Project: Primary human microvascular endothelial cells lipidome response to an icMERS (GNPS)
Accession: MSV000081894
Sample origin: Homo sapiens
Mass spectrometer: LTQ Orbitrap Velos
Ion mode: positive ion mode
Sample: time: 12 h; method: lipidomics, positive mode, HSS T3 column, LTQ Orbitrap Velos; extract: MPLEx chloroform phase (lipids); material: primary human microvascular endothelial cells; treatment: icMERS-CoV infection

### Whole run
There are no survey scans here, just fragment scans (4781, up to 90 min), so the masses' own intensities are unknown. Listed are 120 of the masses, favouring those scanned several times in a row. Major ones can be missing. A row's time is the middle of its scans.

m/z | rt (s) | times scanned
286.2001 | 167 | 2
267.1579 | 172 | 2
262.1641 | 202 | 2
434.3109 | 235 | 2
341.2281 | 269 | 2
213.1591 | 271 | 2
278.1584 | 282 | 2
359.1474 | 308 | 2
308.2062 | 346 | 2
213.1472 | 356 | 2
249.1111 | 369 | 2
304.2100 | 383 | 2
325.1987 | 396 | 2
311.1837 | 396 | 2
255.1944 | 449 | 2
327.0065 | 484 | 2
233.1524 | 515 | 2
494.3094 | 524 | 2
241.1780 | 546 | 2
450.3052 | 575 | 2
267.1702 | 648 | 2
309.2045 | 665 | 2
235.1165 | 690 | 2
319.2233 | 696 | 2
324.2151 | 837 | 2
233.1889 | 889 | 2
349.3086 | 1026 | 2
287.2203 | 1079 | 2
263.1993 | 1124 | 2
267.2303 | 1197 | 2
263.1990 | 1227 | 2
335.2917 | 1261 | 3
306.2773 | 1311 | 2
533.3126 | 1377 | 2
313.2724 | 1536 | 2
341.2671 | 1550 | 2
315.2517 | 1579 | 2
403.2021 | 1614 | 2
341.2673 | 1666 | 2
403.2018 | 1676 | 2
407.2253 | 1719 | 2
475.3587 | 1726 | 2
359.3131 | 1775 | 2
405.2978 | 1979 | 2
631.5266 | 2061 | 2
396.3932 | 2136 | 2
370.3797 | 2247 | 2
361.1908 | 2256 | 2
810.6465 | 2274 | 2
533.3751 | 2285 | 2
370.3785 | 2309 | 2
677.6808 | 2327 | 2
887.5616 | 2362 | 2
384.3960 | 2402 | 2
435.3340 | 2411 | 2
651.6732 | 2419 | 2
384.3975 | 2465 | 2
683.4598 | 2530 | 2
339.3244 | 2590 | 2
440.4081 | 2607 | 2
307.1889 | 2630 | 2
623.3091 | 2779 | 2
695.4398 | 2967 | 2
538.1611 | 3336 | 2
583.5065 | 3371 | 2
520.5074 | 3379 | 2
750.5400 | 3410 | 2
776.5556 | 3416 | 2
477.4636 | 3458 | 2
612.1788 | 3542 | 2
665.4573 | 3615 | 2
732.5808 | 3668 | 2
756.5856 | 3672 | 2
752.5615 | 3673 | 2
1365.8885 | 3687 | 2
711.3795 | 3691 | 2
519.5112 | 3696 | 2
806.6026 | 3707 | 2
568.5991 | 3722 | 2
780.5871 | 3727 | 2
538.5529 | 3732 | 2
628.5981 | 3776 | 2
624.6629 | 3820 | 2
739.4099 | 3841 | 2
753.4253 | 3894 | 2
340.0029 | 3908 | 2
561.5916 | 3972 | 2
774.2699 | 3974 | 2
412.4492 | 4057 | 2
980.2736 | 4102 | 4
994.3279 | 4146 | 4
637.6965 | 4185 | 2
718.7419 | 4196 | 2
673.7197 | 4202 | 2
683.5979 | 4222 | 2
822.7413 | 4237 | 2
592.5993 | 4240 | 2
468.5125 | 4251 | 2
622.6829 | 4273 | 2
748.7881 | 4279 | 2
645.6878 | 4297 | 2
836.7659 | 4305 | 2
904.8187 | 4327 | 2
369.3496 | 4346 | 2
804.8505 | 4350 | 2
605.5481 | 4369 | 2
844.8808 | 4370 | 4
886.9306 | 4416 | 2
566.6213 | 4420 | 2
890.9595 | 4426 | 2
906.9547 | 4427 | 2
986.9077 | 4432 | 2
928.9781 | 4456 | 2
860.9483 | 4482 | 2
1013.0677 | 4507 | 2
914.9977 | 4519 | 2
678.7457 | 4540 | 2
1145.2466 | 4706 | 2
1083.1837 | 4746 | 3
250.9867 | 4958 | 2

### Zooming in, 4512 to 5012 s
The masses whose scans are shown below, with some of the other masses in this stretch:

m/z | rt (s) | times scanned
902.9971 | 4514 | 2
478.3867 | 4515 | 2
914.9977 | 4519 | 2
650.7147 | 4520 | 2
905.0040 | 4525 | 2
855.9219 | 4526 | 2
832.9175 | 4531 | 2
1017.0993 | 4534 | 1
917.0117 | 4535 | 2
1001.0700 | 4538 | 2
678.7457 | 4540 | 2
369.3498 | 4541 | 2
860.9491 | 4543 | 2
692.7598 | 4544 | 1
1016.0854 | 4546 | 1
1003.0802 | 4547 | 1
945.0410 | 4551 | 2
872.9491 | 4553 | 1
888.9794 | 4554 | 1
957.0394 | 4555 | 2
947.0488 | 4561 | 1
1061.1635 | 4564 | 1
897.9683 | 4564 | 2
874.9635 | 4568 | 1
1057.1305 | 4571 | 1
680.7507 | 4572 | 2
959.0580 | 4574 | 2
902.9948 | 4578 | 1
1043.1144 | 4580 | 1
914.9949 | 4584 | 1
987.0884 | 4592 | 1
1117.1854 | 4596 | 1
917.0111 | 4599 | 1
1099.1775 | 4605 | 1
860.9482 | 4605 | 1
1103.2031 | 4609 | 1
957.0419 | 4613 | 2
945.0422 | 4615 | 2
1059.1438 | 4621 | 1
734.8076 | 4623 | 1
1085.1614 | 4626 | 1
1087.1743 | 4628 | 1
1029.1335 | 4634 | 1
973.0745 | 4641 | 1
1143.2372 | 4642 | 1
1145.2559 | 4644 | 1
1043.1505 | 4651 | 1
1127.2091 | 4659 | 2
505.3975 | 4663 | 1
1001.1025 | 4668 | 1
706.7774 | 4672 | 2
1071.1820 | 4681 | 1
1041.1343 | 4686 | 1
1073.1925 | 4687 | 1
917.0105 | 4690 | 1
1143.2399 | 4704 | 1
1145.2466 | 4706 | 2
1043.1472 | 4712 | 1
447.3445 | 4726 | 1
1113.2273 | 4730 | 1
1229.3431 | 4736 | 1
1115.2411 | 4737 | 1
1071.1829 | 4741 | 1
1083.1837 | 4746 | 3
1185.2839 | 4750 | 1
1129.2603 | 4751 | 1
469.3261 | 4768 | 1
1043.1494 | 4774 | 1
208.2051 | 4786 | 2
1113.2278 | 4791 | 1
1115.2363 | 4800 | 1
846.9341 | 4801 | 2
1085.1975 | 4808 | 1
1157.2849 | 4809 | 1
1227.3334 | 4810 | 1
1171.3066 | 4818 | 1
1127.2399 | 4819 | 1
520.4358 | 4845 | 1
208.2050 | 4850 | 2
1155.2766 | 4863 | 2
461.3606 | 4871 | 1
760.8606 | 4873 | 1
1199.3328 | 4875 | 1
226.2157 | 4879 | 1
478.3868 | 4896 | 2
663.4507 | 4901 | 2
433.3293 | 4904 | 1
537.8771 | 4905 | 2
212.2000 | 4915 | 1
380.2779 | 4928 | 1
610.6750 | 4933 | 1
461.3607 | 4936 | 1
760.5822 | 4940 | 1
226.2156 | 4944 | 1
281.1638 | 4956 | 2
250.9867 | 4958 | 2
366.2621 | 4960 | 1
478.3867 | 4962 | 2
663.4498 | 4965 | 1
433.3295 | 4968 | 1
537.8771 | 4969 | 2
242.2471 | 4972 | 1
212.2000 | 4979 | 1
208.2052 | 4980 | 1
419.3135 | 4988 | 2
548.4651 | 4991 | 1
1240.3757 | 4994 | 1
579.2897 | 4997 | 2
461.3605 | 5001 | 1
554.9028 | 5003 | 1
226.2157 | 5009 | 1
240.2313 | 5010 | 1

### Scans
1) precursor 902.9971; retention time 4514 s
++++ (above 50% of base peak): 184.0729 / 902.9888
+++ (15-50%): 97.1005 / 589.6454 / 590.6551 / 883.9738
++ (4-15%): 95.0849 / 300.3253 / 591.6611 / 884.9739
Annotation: Fragments with one fitting formula: 97.1005 C7H13+, 95.0849 C7H11+.

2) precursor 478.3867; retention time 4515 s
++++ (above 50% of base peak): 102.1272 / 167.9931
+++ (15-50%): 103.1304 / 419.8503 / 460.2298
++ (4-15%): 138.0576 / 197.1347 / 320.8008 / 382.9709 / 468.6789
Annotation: Ion formula probably C29H52NO4+. A better scan would help confirm this.

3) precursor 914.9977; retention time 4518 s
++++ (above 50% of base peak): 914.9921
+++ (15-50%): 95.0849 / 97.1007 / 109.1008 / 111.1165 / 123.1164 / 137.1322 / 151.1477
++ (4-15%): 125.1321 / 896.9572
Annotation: Fragments with one fitting formula: 151.1477 C11H19+, 137.1322 C10H17+, 125.1321 C9H17+, 123.1164 C9H15+, 111.1165 C8H15+, 109.1008 C8H13+, 97.1007 C7H13+, 95.0849 C7H11+.

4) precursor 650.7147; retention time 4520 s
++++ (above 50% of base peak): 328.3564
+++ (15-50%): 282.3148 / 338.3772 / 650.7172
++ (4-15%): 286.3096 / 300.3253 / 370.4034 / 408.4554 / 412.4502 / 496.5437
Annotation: Ion formula probably C44H92NO+.
Peak formulas, by exact mass: m/z 650.7172 precursor; m/z 496.5437 C33H70NO+; m/z 412.4502 C27H58NO+; m/z 408.4554 C28H58N+; m/z 370.4034 C24H52NO+; m/z 338.3772 C23H48N+; m/z 328.3564 C21H46NO+; m/z 300.3253 C19H42NO+; m/z 286.3096 C18H40NO+; m/z 282.3148 C19H40N+

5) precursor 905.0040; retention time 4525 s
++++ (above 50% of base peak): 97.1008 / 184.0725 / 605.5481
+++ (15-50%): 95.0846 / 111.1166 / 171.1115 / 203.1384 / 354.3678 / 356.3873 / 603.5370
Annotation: Fragments with one fitting formula: 111.1166 C8H15+, 97.1008 C7H13+, 95.0846 C7H11+.

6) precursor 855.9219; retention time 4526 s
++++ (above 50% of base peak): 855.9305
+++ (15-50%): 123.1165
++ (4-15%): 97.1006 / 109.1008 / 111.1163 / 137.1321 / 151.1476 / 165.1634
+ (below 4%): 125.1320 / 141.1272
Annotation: Fragments with one fitting formula: 165.1634 C12H21+, 151.1476 C11H19+, 141.1272 C9H17O+, 137.1321 C10H17+, 125.1320 C9H17+, 123.1165 C9H15+, 111.1163 C8H15+, 109.1008 C8H13+, 97.1006 C7H13+.

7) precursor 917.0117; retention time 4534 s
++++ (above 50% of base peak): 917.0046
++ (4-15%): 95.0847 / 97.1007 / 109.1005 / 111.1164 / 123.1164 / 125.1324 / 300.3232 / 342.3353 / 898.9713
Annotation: Fragments with one fitting formula: 125.1324 C9H17+, 123.1164 C9H15+, 111.1164 C8H15+, 109.1005 C8H13+, 97.1007 C7H13+, 95.0847 C7H11+.

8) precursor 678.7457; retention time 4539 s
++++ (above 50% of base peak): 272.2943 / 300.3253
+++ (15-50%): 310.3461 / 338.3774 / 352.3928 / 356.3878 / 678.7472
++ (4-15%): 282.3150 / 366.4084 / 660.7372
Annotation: Tentative formulas, best first: C46H96NO+ 0.62. Under C46H96NO+: fragment formulas: 660.7372 C46H94N+, 366.4084 C25H52N+, 356.3878 C23H50NO+, 352.3928 C24H50N+, 338.3774 C23H48N+, 310.3461 C21H44N+, 300.3253 C19H42NO+, 282.3150 C19H40N+, 272.2943 C17H38NO+.

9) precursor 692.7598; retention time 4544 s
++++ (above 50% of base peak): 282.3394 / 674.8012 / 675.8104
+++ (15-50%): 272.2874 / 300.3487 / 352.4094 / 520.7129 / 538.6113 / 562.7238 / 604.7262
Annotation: Reads as inorganic or metal-containing ion.

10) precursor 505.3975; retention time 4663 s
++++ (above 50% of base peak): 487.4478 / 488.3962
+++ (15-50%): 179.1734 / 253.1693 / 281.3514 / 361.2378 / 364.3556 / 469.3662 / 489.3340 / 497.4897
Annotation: Ion formula probably C30H53N2O4+.

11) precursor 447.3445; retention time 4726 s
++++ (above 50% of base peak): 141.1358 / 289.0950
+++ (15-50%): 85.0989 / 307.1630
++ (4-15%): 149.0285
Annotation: Ion formula probably C28H47O4+. A better scan would help confirm this. Some main peaks are unassigned, so the spectrum may be mixed.

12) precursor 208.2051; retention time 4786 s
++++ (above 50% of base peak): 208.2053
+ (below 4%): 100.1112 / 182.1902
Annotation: Ion formula C14H26N+; adduct and structure open.
Peak formulas, by exact mass: m/z 208.2053 precursor; m/z 182.1902 C12H24N+ loss of C2H2; m/z 100.1112 C6H14N+

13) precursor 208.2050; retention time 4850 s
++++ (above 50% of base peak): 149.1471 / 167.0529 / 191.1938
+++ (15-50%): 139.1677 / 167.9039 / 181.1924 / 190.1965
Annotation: Ion formula probably C14H26N+. Some main peaks are unassigned, so the spectrum may be mixed.

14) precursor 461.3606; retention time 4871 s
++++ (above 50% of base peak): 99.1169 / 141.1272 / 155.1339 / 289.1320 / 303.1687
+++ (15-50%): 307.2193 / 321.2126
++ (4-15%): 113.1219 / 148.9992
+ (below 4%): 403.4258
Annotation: Ion formula probably C29H49O4+. Another ion of the same compound would help confirm this. Some main peaks are unassigned, so the spectrum may be mixed.

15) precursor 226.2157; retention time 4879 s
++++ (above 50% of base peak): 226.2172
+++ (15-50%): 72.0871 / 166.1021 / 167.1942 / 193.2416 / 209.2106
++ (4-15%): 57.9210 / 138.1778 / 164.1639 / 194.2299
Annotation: Ion formula probably C14H28NO+. A better scan would help confirm this. Some main peaks are unassigned, so the spectrum may be mixed.

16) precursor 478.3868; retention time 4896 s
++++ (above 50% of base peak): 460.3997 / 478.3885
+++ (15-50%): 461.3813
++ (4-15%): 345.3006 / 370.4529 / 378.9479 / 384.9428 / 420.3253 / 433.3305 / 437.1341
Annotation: Ion formula probably C29H52NO4+. A better scan would help confirm this.

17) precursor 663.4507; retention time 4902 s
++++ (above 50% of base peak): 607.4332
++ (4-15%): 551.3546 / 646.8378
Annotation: Ion formula C42H64O4P+; adduct and structure open. A better scan would help confirm this.

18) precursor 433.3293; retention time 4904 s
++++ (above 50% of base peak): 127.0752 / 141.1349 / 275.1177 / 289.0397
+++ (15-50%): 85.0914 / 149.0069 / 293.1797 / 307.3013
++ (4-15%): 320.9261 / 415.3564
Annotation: Ion formula probably C27H45O4+. Some main peaks are unassigned, so the spectrum may be mixed.

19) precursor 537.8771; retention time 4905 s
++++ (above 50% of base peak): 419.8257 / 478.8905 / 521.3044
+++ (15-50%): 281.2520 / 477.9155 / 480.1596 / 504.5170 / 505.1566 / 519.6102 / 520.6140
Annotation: Reads as inorganic or metal-containing ion. A better scan would help confirm this.

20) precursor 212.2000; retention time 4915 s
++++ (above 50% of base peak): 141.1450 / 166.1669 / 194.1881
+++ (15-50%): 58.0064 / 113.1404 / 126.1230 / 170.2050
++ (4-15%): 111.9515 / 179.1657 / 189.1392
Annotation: Ion formula probably C13H26NO+.

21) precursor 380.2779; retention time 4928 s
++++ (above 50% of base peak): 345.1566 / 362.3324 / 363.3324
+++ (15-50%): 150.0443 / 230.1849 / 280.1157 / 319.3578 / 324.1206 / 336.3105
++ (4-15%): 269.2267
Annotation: Ion formula probably C22H38NO4+. A better scan would help confirm this. Some main peaks are unassigned, so the spectrum may be mixed.

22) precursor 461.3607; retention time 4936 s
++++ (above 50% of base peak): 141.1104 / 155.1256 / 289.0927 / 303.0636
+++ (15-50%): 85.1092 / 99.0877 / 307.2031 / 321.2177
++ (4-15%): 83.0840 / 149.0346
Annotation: Ion formula probably C29H49O4+. Another ion of the same compound would help confirm this. Some main peaks are unassigned, so the spectrum may be mixed.

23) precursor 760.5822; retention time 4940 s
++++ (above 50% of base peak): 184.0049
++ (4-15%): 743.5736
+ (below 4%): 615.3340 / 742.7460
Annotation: Ion formula C42H83NO8P+; adduct and structure open. A better scan would help confirm this. Some main peaks are unassigned, so the spectrum may be mixed.

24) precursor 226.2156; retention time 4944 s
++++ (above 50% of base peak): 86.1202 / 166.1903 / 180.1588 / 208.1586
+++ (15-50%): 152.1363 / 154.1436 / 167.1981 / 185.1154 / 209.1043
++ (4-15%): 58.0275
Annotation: Ion formula probably C14H28NO+. A better scan would help confirm this. Some main peaks are unassigned, so the spectrum may be mixed.

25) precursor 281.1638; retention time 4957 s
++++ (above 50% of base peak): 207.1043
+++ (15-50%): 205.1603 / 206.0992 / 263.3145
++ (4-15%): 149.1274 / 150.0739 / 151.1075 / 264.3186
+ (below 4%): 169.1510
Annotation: Ion formula probably C18H21N2O+.

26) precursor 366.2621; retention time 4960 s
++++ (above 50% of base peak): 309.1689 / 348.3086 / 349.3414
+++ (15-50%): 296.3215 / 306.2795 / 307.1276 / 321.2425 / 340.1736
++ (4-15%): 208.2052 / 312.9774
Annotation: Ion formula probably C21H36NO4+. Some main peaks are unassigned, so the spectrum may be mixed.

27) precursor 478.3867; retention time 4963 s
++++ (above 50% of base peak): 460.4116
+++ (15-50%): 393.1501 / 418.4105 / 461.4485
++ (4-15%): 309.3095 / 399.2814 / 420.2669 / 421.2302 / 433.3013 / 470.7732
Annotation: Ion formula probably C29H52NO4+. A better scan would help confirm this. Some main peaks are unassigned, so the spectrum may be mixed.

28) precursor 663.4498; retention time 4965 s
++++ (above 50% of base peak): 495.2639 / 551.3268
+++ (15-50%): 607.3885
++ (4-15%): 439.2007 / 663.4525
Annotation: [M+H]+ of C42H63O4P; probably Tris(2,4-di-tert-butylphenyl)phosphate, CC(C)(C)c1ccc(OP(=O)(Oc2ccc(C(C)(C)C)cc2C(C)(C)C)Oc2ccc(C(C)(C)C)cc2C(C)(C)C)c(C(C)(C)C)c1 or a near isomer. Class: Organic phosphoric acids and derivatives.
Peak formulas, by exact mass: m/z 663.4525 precursor; m/z 607.3885 C38H56O4P+ loss of C4H8; m/z 551.3268 C34H48O4P+; m/z 495.2639 C30H40O4P+; m/z 439.2007 C26H32O4P+
Possible structures for C42H63O4P [M+H]+ (probability): Tris(2,4-di-tert-butylphenyl)phosphate, CC(C)(C)c1ccc(OP(=O)(Oc2ccc(C(C)(C)C)cc2C(C)(C)C)Oc2ccc(C(C)(C)C)cc2C(C)(C)C)c(C(C)(C)C)c1 43%; tris(3,5-ditert-butylphenyl) phosphate, CC(C)(C)c1cc(OP(=O)(Oc2cc(C(C)(C)C)cc(C(C)(C)C)c2)Oc2cc(C(C)(C)C)cc(C(C)(C)C)c2)cc(C(C)(C)C)c1 4%; not listed 53%

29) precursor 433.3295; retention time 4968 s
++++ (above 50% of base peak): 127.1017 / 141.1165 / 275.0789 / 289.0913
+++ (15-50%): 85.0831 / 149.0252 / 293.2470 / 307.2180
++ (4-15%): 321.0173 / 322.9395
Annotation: Ion formula probably C27H45O4+. A better scan would help confirm this. Some main peaks are unassigned, so the spectrum may be mixed.

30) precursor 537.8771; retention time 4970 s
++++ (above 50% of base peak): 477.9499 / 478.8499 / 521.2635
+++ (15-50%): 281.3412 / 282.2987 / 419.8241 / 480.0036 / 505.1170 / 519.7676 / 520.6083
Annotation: Reads as inorganic or metal-containing ion. A better scan would help confirm this.

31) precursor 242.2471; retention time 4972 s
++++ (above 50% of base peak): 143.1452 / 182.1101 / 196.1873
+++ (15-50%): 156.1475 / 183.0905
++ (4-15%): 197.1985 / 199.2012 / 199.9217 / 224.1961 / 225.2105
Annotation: Ion formula probably C15H32NO+. A better scan would help confirm this. Some main peaks are unassigned, so the spectrum may be mixed.

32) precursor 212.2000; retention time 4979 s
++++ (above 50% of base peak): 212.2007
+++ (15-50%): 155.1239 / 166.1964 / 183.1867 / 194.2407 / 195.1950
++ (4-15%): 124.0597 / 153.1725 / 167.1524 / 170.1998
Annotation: Ion formula probably C13H26NO+.

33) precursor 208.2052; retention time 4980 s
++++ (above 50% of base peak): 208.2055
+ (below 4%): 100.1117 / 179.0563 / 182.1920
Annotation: Likely formula C14H25N ([M+H]+, ion C14H26N+).

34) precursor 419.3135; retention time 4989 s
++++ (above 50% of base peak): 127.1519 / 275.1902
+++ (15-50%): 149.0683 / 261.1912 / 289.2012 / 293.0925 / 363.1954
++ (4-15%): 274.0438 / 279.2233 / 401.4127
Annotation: Ion formula probably C26H43O4+. A better scan would help confirm this. Some main peaks are unassigned, so the spectrum may be mixed.

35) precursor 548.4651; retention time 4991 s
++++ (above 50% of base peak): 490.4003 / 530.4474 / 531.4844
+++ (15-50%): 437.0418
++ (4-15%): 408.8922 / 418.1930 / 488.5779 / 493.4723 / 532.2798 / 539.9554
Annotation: Ion formula probably C34H62NO4+.

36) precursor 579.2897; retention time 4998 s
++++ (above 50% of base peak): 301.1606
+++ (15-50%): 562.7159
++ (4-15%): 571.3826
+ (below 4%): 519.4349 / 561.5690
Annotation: Ion formula probably C32H44NaO8+.
Peak formulas, by exact mass: m/z 301.1606 C13H26NaO6+

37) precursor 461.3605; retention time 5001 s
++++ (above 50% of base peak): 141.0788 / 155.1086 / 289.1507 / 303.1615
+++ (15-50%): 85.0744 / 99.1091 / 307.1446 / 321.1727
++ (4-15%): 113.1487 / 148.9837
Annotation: Ion formula probably C29H49O4+. A better scan would help confirm this. Some main peaks are unassigned, so the spectrum may be mixed.

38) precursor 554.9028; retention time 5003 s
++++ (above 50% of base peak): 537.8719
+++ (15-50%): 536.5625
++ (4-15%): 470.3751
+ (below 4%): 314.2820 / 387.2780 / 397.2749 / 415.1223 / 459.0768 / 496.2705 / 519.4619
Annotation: Reads as inorganic or metal-containing ion. A better scan would help confirm this.

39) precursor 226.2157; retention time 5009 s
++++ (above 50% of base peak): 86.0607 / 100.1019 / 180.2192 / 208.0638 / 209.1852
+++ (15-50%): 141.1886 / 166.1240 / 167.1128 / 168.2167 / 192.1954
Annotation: Ion formula probably C14H28NO+. Some main peaks are unassigned, so the spectrum may be mixed.

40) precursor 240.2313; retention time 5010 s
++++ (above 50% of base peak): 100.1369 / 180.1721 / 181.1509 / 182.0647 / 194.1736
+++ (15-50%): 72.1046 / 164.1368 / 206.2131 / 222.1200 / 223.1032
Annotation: Ion formula probably C15H30NO+. A better scan would help confirm this. Some main peaks are unassigned, so the spectrum may be mixed.

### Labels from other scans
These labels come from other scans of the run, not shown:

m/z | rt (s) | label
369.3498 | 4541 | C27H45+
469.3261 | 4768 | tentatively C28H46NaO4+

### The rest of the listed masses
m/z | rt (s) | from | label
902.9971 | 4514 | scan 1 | unassigned
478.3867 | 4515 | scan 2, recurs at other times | tentatively C29H52NO4+ (perhaps background, or a peak's tail)
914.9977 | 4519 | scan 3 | unassigned
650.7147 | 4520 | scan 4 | tentatively C44H92NO+
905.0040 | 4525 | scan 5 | unassigned
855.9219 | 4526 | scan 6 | unassigned
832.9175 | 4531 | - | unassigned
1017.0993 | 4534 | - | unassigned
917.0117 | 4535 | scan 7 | unassigned
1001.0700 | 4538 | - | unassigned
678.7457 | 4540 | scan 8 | unassigned
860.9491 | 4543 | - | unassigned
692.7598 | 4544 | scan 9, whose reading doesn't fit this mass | unassigned
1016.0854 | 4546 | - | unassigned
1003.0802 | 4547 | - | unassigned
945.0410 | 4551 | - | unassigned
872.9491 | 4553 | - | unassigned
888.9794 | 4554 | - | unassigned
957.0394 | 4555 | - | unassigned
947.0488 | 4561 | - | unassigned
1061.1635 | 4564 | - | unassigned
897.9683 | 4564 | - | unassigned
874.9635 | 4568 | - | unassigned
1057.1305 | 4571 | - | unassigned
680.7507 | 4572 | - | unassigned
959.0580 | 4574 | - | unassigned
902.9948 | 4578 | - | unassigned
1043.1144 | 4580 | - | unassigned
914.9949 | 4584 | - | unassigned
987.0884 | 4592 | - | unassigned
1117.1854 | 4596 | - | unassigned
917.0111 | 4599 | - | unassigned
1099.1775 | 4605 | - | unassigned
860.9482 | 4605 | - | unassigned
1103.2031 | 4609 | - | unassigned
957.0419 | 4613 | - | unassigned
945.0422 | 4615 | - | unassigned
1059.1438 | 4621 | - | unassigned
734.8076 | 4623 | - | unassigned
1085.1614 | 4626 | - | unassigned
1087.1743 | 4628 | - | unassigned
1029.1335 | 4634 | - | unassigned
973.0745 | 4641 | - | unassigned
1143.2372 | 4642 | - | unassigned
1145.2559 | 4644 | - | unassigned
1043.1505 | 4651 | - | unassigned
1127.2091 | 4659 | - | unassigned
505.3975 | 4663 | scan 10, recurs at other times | tentatively C30H53N2O4+ (perhaps background, or a peak's tail)
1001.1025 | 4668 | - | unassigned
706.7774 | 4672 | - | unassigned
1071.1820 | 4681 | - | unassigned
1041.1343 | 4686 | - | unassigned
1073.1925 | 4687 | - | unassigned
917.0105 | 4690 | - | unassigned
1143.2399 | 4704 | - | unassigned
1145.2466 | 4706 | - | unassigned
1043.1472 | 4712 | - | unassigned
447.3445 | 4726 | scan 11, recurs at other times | tentatively C28H47O4+ (the spectrum may be mixed) (perhaps background, or a peak's tail)
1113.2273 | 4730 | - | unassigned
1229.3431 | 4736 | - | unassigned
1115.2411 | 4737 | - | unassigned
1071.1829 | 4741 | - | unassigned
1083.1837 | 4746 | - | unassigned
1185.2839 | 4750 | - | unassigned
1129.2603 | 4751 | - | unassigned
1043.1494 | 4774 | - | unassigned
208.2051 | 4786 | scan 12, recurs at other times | C14H26N+ (perhaps background, or a peak's tail)
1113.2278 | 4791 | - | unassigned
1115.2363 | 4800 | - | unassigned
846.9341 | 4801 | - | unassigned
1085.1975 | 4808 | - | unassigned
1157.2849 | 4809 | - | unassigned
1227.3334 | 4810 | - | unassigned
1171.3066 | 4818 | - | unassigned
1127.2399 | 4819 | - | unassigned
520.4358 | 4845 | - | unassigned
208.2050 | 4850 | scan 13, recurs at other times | tentatively C14H26N+ (the spectrum may be mixed) (perhaps background, or a peak's tail)
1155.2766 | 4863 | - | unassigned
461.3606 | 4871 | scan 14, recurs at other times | tentatively C29H49O4+ (the spectrum may be mixed) (perhaps background, or a peak's tail)
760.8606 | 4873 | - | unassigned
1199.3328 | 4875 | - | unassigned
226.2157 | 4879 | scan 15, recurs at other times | tentatively C14H28NO+ (the spectrum may be mixed) (perhaps background, or a peak's tail)
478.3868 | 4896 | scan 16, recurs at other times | tentatively C29H52NO4+ (perhaps background, or a peak's tail)
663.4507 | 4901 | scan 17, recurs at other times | probably C42H64O4P+ (perhaps background, or a peak's tail)
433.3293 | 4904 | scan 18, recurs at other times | tentatively C27H45O4+ (the spectrum may be mixed) (perhaps background, or a peak's tail)
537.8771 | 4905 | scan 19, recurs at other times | probably an inorganic or metal-containing ion (perhaps background, or a peak's tail)
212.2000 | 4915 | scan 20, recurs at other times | tentatively C13H26NO+ (perhaps background, or a peak's tail)
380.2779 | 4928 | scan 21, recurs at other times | tentatively C22H38NO4+ (the spectrum may be mixed) (perhaps background, or a peak's tail)
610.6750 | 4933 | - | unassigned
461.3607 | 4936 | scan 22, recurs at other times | tentatively C29H49O4+ (the spectrum may be mixed) (perhaps background, or a peak's tail)
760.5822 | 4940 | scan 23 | probably C42H83NO8P+ (the spectrum may be mixed)
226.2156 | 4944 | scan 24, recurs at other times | tentatively C14H28NO+ (the spectrum may be mixed) (perhaps background, or a peak's tail)
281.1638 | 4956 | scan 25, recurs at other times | tentatively C18H21N2O+ (perhaps background, or a peak's tail)
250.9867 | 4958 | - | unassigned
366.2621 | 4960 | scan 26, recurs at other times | tentatively C21H36NO4+ (the spectrum may be mixed) (perhaps background, or a peak's tail)
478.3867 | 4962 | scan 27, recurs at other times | tentatively C29H52NO4+ (the spectrum may be mixed) (perhaps background, or a peak's tail)
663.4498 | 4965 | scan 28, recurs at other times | likely Tris(2,4-di-tert-butylphenyl)phosphate or an isomer, C42H63O4P [M+H]+, usually a lab contaminant (perhaps background, or a peak's tail)
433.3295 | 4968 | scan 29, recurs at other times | tentatively C27H45O4+ (the spectrum may be mixed) (perhaps background, or a peak's tail)
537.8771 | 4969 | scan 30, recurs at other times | probably an inorganic or metal-containing ion (perhaps background, or a peak's tail)
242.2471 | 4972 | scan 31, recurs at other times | tentatively C15H32NO+ (the spectrum may be mixed) (perhaps background, or a peak's tail)
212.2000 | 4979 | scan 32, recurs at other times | tentatively C13H26NO+ (perhaps background, or a peak's tail)
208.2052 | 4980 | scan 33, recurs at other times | probably C14H25N [M+H]+ (perhaps background, or a peak's tail)
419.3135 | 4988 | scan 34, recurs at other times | tentatively C26H43O4+ (the spectrum may be mixed) (perhaps background, or a peak's tail)
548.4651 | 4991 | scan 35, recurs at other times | tentatively C34H62NO4+ (perhaps background, or a peak's tail)
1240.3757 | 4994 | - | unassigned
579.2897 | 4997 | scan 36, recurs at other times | tentatively C32H44NaO8+ (perhaps background, or a peak's tail)
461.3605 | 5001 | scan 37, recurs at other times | tentatively C29H49O4+ (the spectrum may be mixed) (perhaps background, or a peak's tail)
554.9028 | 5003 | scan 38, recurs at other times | probably an inorganic or metal-containing ion (perhaps background, or a peak's tail)
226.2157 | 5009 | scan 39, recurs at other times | tentatively C14H28NO+ (the spectrum may be mixed) (perhaps background, or a peak's tail)
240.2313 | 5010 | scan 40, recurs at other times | tentatively C15H30NO+ (the spectrum may be mixed) (perhaps background, or a peak's tail)